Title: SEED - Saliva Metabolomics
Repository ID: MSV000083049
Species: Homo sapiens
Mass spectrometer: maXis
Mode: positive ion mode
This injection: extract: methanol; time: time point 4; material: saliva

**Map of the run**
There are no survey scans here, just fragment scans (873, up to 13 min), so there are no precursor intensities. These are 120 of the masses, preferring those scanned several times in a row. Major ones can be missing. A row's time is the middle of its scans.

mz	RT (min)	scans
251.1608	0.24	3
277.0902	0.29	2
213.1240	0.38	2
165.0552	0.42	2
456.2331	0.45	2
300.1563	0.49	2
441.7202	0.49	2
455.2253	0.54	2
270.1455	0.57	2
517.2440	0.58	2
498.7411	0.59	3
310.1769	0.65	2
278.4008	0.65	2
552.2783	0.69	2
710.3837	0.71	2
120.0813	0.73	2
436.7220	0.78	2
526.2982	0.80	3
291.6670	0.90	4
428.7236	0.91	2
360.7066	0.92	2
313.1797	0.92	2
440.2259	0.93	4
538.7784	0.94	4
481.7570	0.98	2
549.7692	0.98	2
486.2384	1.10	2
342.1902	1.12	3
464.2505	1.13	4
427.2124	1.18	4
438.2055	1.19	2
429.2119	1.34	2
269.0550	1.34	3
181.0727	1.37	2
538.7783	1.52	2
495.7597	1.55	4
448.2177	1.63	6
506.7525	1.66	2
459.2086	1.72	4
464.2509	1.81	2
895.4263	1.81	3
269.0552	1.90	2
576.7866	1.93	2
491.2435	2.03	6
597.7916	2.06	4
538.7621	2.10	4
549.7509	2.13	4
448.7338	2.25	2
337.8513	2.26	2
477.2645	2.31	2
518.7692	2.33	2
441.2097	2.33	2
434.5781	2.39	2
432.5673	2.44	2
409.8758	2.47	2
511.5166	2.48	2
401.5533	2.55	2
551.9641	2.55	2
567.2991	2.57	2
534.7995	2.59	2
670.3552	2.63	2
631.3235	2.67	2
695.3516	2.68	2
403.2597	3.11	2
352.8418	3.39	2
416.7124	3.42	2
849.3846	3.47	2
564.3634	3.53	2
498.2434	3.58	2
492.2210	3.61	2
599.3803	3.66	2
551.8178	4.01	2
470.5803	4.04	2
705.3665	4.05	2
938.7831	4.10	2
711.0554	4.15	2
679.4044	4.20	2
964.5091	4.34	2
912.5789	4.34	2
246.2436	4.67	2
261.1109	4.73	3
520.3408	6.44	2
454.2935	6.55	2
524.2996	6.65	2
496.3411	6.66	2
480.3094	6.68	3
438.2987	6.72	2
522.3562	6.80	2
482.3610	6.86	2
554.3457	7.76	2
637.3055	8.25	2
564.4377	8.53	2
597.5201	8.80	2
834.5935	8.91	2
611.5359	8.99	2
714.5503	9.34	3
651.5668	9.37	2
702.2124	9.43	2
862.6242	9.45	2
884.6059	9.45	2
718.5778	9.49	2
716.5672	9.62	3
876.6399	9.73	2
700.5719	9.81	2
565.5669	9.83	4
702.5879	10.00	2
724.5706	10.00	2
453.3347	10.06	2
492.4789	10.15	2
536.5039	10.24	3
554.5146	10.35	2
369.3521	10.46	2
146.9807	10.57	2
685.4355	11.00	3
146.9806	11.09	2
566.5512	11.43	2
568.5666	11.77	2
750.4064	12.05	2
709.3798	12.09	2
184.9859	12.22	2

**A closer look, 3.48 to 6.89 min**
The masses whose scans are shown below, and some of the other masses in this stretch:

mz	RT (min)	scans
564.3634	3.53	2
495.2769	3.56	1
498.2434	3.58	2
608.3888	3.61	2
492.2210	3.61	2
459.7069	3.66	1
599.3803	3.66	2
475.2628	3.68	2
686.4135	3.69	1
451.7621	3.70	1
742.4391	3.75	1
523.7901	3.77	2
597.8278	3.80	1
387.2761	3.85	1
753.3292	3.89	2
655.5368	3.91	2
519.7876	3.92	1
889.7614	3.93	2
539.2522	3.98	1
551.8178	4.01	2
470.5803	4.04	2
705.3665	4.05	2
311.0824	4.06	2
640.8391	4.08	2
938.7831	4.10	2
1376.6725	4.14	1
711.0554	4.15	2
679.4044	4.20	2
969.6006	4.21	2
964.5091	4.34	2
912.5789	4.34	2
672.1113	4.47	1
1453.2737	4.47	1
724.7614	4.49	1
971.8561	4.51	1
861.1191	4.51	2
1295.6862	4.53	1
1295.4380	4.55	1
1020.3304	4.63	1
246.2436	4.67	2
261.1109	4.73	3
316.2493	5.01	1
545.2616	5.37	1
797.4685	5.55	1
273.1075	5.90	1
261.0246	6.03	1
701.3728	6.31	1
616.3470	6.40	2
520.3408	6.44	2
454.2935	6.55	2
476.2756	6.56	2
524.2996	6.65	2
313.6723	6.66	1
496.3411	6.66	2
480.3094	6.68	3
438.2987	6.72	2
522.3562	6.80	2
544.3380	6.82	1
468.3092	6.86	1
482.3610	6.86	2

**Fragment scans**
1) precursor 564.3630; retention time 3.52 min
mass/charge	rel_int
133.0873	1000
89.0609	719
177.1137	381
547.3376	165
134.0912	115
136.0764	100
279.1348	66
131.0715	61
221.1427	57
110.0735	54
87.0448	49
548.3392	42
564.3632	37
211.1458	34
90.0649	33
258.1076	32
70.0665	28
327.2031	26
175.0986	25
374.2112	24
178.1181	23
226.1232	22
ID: Tentative: dodecaethylene glycol (C24H50O13, [M+NH4]+), OCCOCCOCCOCCOCCOCCOCCOCCOCCOCCOCCOCCO, or a close isomer. (Organic oxygen compounds / Organooxygen compounds).
Fragment ions:
- m/z 564.3632 precursor
- m/z 547.3376 C24H51O13+
- m/z 177.1137 C8H17O4+
- m/z 175.0986 C8H15O4+
- m/z 133.0873 C6H13O3+
- m/z 131.0715 C6H11O3+
- m/z 89.0609 C4H9O2+
- m/z 87.0448 C4H7O2+

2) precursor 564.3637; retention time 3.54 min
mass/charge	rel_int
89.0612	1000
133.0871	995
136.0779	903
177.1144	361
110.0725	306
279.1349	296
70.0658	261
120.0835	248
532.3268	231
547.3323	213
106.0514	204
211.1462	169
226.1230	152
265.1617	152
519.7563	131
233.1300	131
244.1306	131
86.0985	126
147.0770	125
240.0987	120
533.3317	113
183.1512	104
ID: Composition C24H54NO13+; not identified further. A better scan would help confirm this. Confidence 0.92.
Fragment ions:
- m/z 547.3323 C24H51O13+
- m/z 265.1617 C19H21O+
- m/z 240.0987 C12H16O5+•
- m/z 226.1230 C15H16NO+
- m/z 177.1144 C11H15NO+•
- m/z 133.0871 C6H13O3+
- m/z 89.0612 C4H9O2+

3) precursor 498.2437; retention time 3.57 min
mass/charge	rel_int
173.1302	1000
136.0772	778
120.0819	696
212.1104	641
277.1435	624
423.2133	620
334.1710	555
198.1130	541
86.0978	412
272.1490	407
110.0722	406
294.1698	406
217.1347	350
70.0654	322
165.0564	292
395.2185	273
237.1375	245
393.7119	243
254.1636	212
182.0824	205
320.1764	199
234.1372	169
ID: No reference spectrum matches. Formula: undetermined. Neutral losses: C2H5NO2 to 423.2133. By mass alone: 136.0772 C8H10NO+, 120.0819 C8H10N+, 86.0978 C5H12N+, 70.0654 C4H8N+. Often a marker: 136.0772 (tyrosine immonium), 120.0819 (phenylalanine immonium), 86.0978 (leucine or isoleucine immonium); isomers are possible.

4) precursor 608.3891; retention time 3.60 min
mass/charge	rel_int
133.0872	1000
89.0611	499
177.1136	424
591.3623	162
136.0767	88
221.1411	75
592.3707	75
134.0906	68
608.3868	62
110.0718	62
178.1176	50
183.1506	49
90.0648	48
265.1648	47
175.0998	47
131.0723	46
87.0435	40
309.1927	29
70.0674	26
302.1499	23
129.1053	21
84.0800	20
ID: Tentative: HO-PEG13-OH (C26H54O14, [M+NH4]+), OCCOCCOCCOCCOCCOCCOCCOCCOCCOCCOCCOCCOCCO, or a close isomer.
Fragment ions:
- m/z 608.3868 precursor
- m/z 309.1927 C14H29O7+
- m/z 265.1648 C12H25O6+
- m/z 177.1136 C8H17O4+
- m/z 133.0872 C6H13O3+
- m/z 89.0611 C4H9O2+
- m/z 87.0435 C4H7O2+

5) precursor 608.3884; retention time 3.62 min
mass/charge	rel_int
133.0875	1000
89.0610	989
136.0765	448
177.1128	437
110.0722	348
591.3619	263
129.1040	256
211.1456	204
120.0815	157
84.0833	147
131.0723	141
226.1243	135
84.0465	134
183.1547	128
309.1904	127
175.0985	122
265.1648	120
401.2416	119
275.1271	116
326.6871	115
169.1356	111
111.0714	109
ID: Ion formula probably C26H58NO14+. Confidence 0.79.
Fragment ions:
- m/z 591.3619 C26H55O14+
- m/z 401.2416 C17H37O10+
- m/z 309.1904 C14H29O7+
- m/z 275.1271 C16H19O4+
- m/z 265.1648 C12H25O6+
- m/z 226.1243 C15H16NO+
- m/z 177.1128 C8H17O4+
- m/z 175.0985 C8H15O4+
- m/z 133.0875 C6H13O3+
- m/z 89.0610 C4H9O2+

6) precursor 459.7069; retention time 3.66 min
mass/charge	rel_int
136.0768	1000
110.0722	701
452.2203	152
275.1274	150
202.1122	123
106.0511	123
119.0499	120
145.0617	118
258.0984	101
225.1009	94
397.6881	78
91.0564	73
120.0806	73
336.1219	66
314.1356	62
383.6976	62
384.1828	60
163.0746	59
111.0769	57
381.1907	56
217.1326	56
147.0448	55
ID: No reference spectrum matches. Formula: undetermined. By mass alone: 136.0768 C8H10NO+, 106.0511 C3H8NO3+. Often a marker: 136.0768 (tyrosine immonium); isomers are possible.

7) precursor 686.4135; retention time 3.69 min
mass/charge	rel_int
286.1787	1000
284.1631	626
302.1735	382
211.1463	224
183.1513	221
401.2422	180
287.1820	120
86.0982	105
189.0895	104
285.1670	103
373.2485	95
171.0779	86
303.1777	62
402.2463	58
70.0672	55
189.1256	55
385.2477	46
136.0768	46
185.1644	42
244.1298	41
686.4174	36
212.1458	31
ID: Likely formula C31H55N7O10 ([M+H]+, ion C31H56N7O10+). Confidence 0.92. Class: Carboxylic acids and derivatives.
Fragment ions:
- m/z 686.4174 precursor
- m/z 244.1298 C10H18N3O4+
- m/z 211.1463 C11H19N2O2+
- m/z 189.1256 C8H17N2O3+
- m/z 189.0895 C8H9N6+
- m/z 183.1513 C10H19N2O+
- m/z 171.0779 C7H11N2O3+
- m/z 136.0768 C8H10NO+

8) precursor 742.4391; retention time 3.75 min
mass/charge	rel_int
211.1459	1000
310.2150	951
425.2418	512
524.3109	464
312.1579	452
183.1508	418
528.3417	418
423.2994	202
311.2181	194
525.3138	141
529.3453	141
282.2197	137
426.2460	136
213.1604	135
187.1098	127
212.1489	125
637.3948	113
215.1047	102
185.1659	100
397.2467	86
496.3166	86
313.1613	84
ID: Likely formula C34H59N7O11 ([M+H]+, ion C34H60N7O11+). Confidence 0.96.
Fragment ions:
- m/z 637.3948 C31H53N6O8+
- m/z 310.2150 C16H28N3O3+
- m/z 282.2197 C15H28N3O2+
- m/z 213.1604 C11H21N2O2+
- m/z 211.1459 C11H19N2O2+
- m/z 187.1098 C8H15N2O3+
- m/z 185.1659 C10H21N2O+
- m/z 183.1508 C10H19N2O+

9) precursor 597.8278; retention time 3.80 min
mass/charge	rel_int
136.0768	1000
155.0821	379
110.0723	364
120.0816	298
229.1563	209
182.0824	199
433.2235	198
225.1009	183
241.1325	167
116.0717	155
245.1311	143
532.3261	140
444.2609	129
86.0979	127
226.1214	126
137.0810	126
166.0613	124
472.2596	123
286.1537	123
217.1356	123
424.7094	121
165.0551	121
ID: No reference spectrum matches. Formula: undetermined. By mass alone: 136.0768 C8H10NO+, 120.0816 C8H10N+, 116.0717 C5H10NO2+, 86.0979 C5H12N+. Often a marker: 136.0768 (tyrosine immonium), 120.0816 (phenylalanine immonium); isomers are possible.

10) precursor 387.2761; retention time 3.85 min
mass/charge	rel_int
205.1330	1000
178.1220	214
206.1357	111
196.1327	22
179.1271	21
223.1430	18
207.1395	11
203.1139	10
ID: Composition C20H36N4NaO2+; not identified further. Confidence 0.98.

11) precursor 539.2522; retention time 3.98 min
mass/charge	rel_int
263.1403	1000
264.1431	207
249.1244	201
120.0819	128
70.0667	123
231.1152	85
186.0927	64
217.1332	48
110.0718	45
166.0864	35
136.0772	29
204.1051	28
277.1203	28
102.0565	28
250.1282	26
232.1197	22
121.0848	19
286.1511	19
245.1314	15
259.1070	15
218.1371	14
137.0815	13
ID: Composition C28H35N4O7+; not identified further. Confidence 1.00.
Fragment ions:
- m/z 263.1403 C14H19N2O3+
- m/z 249.1244 C13H17N2O3+
- m/z 231.1152 C13H15N2O2+
- m/z 217.1332 C13H17N2O+
- m/z 186.0927 C12H12NO+
- m/z 120.0819 C8H10N+
- m/z 110.0718 C5H8N3+

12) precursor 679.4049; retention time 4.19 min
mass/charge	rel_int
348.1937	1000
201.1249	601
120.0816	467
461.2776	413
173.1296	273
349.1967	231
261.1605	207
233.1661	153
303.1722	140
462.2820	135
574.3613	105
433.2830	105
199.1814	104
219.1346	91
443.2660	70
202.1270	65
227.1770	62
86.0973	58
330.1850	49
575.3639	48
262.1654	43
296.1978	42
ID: Likely formula C33H54N6O9 ([M+H]+, ion C33H55N6O9+). Confidence 0.99.
Fragment ions:
- m/z 574.3613 C30H48N5O6+
- m/z 348.1937 C18H26N3O4+
- m/z 303.1722 C17H23N2O3+
- m/z 296.1978 C15H26N3O3+
- m/z 261.1605 C15H21N2O2+
- m/z 233.1661 C14H21N2O+
- m/z 227.1770 C12H23N2O2+
- m/z 219.1346 C9H19N2O4+
- m/z 201.1249 C9H17N2O3+
- m/z 199.1814 C11H23N2O+
- m/z 173.1296 C8H17N2O2+
- m/z 120.0816 C8H10N+
- m/z 86.0973 C5H12N+

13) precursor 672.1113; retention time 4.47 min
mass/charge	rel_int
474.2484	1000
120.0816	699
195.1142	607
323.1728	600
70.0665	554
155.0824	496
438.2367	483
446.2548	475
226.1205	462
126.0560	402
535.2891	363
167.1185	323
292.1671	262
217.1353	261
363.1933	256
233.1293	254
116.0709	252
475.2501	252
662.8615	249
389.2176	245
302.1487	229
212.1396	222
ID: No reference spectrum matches. Formula: undetermined. By mass alone: 126.0560 C6H8NO2+, 120.0816 C8H10N+, 116.0709 C5H10NO2+, 70.0665 C4H8N+. Often a marker: 120.0816 (phenylalanine immonium), 70.0665 (proline immonium); isomers are possible.

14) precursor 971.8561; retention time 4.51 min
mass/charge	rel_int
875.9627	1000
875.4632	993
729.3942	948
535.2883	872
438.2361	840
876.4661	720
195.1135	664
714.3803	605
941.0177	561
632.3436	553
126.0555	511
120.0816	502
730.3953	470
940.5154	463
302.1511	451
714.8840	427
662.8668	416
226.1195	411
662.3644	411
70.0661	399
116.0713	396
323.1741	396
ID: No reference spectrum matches. Formula: undetermined. By mass alone: 120.0816 C8H10N+, 116.0713 C5H10NO2+, 70.0661 C4H8N+. Often a marker: 120.0816 (phenylalanine immonium), 70.0661 (proline immonium); isomers are possible.

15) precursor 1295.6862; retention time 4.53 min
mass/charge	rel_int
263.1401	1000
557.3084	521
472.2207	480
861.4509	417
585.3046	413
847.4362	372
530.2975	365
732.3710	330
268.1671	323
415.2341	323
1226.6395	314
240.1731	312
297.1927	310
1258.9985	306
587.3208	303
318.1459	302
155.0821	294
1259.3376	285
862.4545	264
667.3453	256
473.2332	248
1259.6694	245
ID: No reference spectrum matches. Formula: undetermined. Neutral losses: 2 H2O to 1259.6694.

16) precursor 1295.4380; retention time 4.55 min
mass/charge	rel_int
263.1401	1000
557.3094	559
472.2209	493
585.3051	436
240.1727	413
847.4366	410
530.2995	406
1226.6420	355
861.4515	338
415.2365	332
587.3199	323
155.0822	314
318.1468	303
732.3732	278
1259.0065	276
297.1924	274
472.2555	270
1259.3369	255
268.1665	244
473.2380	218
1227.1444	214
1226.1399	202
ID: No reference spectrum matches. Formula: undetermined.

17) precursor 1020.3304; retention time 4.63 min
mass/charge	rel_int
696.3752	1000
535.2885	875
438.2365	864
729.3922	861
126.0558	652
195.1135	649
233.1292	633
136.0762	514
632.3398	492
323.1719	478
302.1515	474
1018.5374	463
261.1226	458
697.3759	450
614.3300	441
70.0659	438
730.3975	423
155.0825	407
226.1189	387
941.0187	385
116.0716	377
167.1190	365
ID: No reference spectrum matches. Formula: undetermined. By mass alone: 116.0716 C5H10NO2+, 70.0659 C4H8N+. Often a marker: 70.0659 (proline immonium); isomers are possible.

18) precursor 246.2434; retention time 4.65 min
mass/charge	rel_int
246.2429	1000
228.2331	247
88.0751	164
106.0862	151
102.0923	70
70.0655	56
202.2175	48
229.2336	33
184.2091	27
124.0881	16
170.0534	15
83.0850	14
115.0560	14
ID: Composition C14H32NO2+; not identified further. Confidence 1.00.
Fragment ions:
- m/z 246.2429 precursor
- m/z 228.2331 C14H30NO+
- m/z 202.2175 C12H28NO+
- m/z 83.0850 C6H11+

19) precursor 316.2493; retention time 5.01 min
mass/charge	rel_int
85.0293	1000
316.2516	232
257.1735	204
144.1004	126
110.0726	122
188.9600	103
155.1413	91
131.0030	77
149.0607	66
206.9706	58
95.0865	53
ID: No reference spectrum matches. Candidate ion formulas, none certain: C17H34NO4+, score 0.45. By mass alone: 95.0865 C7H11+, 85.0293 C4H5O2+.

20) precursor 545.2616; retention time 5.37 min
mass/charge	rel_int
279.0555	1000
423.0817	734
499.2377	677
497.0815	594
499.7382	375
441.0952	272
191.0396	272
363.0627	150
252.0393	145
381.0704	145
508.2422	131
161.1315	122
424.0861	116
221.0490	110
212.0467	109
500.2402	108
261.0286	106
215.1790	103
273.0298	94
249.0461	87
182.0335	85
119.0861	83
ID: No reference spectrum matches. Formula: undetermined. By mass alone: 119.0861 C9H11+.

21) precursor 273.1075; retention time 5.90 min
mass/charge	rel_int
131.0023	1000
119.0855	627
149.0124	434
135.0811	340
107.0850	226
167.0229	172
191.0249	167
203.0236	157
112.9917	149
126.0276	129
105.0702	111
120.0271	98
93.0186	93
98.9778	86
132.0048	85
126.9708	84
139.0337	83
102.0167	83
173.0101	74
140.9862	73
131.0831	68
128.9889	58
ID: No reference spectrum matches. Formula: undetermined. By mass alone: 119.0855 C9H11+, 105.0702 C8H9+.

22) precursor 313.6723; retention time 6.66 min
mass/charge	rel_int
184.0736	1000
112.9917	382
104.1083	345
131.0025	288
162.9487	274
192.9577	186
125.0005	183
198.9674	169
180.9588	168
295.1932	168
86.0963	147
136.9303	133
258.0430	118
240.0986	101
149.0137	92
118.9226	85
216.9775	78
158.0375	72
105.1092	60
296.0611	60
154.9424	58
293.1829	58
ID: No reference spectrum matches. Formula: undetermined. By mass alone: 104.1083 C5H14NO+, 86.0963 C5H12N+. Often a marker: 104.1083 (choline); isomers are possible.

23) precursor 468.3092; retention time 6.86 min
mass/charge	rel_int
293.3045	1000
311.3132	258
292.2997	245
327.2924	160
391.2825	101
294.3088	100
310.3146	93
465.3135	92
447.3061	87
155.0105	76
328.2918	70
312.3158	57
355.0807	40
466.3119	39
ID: Composition C22H47NO7P+; not identified further. A better scan would help confirm this.

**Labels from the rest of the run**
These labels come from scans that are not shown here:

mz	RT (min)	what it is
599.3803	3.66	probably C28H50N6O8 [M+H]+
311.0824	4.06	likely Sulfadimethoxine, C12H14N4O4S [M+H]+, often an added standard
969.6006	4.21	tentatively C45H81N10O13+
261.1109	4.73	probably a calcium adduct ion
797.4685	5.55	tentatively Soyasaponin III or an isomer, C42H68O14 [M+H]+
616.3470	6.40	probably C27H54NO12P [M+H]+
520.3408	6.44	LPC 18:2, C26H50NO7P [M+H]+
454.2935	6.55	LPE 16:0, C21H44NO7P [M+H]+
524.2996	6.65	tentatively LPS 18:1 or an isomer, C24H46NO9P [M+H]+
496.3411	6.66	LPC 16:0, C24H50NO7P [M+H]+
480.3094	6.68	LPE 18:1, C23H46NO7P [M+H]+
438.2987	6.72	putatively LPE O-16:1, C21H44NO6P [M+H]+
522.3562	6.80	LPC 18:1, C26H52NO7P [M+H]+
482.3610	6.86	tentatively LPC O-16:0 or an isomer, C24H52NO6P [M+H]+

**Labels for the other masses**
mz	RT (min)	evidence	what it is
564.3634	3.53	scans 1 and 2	tentatively dodecaethylene glycol or an isomer, C24H50O13 [M+NH4]+, usually a lab contaminant
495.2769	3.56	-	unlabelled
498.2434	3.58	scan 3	unlabelled
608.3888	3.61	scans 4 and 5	tentatively HO-PEG13-OH or an isomer, C26H54O14 [M+NH4]+, usually a lab contaminant
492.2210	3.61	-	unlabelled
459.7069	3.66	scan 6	unlabelled
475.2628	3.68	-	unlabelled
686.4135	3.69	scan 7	probably C31H55N7O10 [M+H]+
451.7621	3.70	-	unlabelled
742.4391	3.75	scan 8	probably C34H59N7O11 [M+H]+
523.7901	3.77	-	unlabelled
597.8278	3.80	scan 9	unlabelled
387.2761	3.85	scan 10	C20H36N4NaO2+
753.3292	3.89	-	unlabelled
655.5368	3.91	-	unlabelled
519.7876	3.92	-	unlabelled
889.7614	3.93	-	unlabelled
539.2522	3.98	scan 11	C28H35N4O7+
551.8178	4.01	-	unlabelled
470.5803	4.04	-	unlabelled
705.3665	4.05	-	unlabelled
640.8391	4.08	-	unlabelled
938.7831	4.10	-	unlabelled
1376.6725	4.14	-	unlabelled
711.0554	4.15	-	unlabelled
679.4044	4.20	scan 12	probably C33H54N6O9 [M+H]+
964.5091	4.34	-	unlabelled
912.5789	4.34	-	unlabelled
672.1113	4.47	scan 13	unlabelled
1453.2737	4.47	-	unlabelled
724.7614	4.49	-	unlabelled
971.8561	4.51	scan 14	unlabelled
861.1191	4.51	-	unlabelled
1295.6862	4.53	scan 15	unlabelled
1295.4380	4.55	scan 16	unlabelled
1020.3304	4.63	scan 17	unlabelled
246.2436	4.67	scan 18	C14H32NO2+
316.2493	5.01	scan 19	unlabelled
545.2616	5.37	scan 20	unlabelled
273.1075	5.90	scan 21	unlabelled
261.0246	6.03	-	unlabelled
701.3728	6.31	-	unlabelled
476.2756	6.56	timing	probably [M+Na]+ of the molecule that gives 454.2935 (LPE 16:0)
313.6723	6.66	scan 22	unlabelled
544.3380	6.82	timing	probably [M+Na]+ of the molecule that gives 522.3562 (LPC 18:1)
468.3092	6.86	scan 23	probably C22H47NO7P+

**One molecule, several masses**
- At 6.55 min, 2 masses probably come from one molecule, LPE 16:0 (C21H44NO7P): 454.2935 [M+H]+ and 476.2756 [M+Na]+.
- At 6.80 min, 2 masses probably come from one molecule, LPC 18:1 (C26H52NO7P): 522.3562 [M+H]+ and 544.3380 [M+Na]+.